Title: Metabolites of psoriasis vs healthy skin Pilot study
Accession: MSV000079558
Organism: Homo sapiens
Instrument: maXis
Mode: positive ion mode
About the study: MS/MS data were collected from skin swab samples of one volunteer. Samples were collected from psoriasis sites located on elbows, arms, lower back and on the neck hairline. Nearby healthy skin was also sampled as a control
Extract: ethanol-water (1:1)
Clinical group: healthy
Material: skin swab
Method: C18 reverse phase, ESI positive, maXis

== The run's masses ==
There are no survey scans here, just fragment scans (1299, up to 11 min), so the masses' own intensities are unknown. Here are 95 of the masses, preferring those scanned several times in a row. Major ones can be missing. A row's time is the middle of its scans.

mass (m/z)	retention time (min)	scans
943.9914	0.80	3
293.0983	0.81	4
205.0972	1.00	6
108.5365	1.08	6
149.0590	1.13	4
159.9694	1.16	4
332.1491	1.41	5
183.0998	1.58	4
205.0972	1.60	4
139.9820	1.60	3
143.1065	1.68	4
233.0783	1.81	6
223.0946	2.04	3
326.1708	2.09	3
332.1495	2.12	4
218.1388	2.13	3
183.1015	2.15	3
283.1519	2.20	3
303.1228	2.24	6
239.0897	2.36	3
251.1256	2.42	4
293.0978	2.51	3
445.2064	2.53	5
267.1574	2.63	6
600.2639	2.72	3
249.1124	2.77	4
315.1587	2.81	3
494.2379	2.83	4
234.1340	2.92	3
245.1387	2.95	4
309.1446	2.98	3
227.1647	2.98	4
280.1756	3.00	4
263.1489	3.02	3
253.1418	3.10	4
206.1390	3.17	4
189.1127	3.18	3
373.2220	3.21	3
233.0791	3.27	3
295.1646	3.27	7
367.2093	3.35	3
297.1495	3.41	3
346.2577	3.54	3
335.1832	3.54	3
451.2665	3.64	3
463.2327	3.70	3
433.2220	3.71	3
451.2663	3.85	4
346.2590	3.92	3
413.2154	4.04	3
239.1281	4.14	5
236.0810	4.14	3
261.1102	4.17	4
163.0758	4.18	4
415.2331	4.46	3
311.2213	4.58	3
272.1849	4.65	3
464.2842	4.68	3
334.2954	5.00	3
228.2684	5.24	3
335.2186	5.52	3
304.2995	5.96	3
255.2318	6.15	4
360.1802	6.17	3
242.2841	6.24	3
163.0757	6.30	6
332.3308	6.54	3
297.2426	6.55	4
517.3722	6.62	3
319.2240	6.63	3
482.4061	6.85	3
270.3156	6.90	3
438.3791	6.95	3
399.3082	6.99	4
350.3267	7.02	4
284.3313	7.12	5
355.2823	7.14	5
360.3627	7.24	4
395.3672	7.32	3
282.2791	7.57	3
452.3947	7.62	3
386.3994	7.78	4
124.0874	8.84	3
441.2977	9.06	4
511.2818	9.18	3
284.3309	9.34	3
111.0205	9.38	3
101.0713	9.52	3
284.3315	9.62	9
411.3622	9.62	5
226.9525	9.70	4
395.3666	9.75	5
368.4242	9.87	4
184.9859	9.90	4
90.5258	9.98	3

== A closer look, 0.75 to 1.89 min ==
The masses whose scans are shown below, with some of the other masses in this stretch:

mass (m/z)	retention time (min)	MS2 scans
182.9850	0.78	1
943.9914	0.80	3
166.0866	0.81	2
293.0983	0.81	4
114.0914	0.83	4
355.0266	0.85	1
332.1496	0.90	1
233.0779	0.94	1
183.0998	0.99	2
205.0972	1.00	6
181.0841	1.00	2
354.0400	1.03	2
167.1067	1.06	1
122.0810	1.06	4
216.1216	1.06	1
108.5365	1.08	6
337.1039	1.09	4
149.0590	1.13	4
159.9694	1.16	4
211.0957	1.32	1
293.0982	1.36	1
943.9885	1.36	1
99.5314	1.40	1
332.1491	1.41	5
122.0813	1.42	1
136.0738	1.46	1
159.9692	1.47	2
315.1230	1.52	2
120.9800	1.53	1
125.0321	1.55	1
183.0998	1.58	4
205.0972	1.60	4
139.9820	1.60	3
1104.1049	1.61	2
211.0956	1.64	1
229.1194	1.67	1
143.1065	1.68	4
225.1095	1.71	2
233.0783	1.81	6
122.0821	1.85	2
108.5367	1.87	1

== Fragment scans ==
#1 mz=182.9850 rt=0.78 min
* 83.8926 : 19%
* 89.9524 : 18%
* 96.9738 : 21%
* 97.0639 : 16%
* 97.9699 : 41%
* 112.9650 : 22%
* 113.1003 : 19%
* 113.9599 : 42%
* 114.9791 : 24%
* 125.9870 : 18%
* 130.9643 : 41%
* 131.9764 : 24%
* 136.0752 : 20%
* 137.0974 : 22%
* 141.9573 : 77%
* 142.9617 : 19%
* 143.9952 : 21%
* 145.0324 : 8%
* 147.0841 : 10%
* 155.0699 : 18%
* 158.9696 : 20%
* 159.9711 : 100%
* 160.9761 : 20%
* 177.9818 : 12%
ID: Likely inorganic or metal-containing ion. (p = 0.65)

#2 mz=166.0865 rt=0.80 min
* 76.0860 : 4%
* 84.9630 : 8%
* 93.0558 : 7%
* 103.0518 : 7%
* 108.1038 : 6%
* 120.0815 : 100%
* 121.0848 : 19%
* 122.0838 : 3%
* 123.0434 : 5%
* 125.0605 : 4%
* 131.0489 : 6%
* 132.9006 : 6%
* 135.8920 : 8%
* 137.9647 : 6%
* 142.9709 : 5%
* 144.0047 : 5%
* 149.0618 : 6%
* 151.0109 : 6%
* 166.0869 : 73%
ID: C9H12NO2+; most likely C9H11NO2 as [M+H]+. No structure assigned. (p = 0.92).
Annotated peaks: 120.0815: C8H10N+ loss of CH2O2; 123.0434: C7H7O2+ loss of C2H5N; 125.0605: C7H9O2+ loss of C2H3N; 131.0489: C9H7O+ loss of H2O + NH3; 166.0869: C9H12NO2+ precursor

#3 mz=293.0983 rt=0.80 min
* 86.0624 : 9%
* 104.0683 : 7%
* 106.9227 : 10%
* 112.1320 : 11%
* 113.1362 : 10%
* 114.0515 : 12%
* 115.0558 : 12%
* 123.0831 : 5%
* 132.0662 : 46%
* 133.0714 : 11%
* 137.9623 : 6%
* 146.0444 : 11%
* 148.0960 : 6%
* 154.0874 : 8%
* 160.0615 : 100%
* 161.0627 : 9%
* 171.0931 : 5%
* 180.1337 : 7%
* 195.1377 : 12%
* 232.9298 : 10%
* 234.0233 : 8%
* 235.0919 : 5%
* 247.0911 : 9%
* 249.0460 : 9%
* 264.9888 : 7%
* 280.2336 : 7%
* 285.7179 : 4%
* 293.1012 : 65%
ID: Low-mass fragments fit 160.0615 C7H6N5+, 132.0662 C5H10NO3+. No confident formula. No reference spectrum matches.

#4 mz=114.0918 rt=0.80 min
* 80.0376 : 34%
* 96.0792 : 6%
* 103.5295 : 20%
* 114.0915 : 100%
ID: Best ion formula, uncertain: C6H12NO+. This scan alone may not settle the call.

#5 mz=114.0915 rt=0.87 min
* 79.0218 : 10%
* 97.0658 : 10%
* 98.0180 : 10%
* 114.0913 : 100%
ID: Ion formula C6H12NO+; adduct and structure open.

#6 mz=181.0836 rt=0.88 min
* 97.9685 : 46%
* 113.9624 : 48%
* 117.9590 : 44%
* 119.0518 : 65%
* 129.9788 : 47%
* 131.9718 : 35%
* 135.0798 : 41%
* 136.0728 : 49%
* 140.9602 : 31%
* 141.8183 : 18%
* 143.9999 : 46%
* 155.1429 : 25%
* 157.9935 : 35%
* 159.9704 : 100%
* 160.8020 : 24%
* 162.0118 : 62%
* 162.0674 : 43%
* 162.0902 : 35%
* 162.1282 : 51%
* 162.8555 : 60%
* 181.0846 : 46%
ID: No confident formula. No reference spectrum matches.

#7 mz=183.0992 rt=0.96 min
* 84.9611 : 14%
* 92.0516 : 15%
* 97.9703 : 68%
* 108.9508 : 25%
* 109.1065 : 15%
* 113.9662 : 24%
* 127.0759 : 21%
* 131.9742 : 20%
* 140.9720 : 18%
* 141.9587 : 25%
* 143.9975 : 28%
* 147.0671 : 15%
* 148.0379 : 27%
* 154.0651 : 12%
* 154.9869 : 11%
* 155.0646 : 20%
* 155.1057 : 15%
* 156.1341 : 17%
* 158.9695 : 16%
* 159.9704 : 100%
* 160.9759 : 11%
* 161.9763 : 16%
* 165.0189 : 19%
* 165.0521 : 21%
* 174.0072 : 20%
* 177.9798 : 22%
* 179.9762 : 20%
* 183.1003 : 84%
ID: Likely inorganic or metal-containing ion. This scan alone may not settle the call. (p = 0.77)

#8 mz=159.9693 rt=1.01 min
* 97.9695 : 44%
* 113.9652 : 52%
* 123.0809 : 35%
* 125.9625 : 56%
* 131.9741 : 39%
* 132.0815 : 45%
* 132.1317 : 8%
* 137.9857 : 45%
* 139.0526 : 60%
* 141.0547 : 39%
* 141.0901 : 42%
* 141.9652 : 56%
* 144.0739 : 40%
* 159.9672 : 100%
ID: Mass differences fit CO to 131.9741. No confident formula. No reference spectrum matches.

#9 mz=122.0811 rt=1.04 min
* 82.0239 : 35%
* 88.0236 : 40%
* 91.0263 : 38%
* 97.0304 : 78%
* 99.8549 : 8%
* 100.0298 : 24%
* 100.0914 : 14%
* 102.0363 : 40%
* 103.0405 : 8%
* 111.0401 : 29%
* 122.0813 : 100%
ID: Best ion formula, uncertain: C4H12NO3+. This scan alone may not settle the call. Some main peaks are unassigned, so the spectrum may be mixed.

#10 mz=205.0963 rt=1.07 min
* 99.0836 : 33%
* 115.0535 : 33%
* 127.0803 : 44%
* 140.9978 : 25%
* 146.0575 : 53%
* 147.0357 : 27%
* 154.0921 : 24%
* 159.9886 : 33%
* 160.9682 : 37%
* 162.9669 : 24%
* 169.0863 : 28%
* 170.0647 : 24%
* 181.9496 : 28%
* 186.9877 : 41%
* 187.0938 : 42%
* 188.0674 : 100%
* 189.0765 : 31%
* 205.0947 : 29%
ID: Low-mass fragments fit 115.0535 C9H7+. No confident formula. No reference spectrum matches.

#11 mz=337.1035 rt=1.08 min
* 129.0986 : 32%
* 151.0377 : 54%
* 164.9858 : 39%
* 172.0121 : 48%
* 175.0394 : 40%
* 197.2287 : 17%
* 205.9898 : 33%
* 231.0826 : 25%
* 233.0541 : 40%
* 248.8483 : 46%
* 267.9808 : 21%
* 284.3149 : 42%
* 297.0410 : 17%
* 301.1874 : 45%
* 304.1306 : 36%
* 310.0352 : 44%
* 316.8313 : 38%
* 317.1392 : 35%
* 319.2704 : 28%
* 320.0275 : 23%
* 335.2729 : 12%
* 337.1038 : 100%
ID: Best ion formula, uncertain: C18H18NaO5+. Another ion of the same compound would help confirm this. Some main peaks are unassigned, so the spectrum may be mixed.

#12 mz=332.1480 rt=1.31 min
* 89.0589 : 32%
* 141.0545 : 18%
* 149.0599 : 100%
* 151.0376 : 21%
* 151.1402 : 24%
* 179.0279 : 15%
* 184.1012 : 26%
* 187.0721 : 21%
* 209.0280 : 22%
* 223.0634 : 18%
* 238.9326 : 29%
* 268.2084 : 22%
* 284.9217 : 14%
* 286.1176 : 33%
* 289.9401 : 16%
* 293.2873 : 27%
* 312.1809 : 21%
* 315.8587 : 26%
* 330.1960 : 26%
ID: Best ion formula, uncertain: C18H22NO5+. This scan alone may not settle the call. Some main peaks are unassigned, so the spectrum may be mixed.

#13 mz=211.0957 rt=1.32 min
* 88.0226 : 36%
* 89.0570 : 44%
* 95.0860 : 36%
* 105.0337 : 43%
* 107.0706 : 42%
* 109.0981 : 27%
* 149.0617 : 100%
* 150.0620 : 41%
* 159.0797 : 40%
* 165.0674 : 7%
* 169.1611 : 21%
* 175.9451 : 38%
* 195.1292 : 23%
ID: Best ion formula, uncertain: C11H15O4+. This scan alone may not settle the call. Some main peaks are unassigned, so the spectrum may be mixed.

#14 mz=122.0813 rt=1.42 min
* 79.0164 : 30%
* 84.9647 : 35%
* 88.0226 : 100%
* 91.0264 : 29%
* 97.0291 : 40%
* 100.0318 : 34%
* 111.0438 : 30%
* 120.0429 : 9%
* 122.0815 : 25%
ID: No confident formula. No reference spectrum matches.

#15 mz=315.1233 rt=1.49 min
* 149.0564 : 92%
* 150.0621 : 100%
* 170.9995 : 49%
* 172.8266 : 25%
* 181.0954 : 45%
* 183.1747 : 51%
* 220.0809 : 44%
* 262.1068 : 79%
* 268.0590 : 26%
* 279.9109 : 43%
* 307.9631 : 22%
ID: Best ion formula, uncertain: C18H19O5+. Another ion of the same compound would help confirm this. Some main peaks are unassigned, so the spectrum may be mixed.

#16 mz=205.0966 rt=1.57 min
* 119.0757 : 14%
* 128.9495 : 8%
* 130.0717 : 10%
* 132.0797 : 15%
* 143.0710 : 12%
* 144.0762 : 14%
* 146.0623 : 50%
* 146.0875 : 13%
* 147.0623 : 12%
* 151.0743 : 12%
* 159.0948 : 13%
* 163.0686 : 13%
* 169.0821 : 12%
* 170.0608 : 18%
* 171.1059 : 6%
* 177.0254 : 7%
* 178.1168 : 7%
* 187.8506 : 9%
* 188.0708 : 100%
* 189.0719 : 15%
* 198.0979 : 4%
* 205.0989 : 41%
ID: Ion formula C11H13N2O2+; adduct and structure open. This scan alone may not settle the call.

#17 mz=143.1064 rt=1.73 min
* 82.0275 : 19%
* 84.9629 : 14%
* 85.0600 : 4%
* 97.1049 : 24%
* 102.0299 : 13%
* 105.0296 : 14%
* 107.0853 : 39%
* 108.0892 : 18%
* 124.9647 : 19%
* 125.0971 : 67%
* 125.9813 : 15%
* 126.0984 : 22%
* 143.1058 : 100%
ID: Best ion formula, uncertain: C8H15O2+.

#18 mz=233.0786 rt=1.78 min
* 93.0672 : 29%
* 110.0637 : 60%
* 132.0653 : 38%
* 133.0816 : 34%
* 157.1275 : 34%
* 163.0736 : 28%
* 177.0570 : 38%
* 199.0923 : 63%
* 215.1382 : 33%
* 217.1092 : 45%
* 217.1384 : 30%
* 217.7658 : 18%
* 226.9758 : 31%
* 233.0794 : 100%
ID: Best ion formula, uncertain: C11H14NaO4+. Another ion of the same compound would help confirm this. Some main peaks are unassigned, so the spectrum may be mixed.

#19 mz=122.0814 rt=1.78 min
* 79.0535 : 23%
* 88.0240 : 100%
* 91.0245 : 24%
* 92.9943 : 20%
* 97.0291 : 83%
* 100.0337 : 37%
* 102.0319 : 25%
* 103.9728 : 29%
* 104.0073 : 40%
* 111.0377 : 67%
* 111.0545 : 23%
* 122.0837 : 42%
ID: Best ion formula, uncertain: C4H12NO3+. Some main peaks are unassigned, so the spectrum may be mixed.

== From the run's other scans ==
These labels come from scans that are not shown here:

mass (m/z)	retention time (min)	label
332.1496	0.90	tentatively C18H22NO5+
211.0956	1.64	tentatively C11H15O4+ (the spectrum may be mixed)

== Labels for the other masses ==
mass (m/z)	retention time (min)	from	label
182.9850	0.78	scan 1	probably an inorganic or metal-containing ion
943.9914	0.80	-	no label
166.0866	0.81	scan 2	probably C9H11NO2 [M+H]+
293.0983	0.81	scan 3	no label
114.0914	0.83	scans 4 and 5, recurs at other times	tentatively C6H12NO+ (perhaps background, or a peak's tail)
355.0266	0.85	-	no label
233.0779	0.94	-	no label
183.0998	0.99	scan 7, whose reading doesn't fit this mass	no label
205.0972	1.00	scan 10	no label
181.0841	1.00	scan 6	no label
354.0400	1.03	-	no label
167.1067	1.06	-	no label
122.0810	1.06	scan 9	tentatively C4H12NO3+ (the spectrum may be mixed)
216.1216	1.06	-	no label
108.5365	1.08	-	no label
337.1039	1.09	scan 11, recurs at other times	tentatively C18H18NaO5+ (the spectrum may be mixed) (perhaps background, or a peak's tail)
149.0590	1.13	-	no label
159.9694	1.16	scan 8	no label
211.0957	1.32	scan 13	tentatively C11H15O4+ (the spectrum may be mixed)
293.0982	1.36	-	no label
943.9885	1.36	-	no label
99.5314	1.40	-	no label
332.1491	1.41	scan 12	tentatively C18H22NO5+ (the spectrum may be mixed)
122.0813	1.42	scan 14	no label
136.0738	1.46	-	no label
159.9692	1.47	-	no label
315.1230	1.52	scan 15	tentatively C18H19O5+ (the spectrum may be mixed)
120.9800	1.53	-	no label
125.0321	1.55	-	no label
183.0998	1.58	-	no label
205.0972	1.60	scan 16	probably C11H13N2O2+
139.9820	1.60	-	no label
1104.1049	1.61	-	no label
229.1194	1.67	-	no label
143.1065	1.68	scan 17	tentatively C8H15O2+
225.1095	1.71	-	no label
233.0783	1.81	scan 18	tentatively C11H14NaO4+ (the spectrum may be mixed)
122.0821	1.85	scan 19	tentatively C4H12NO3+ (the spectrum may be mixed)
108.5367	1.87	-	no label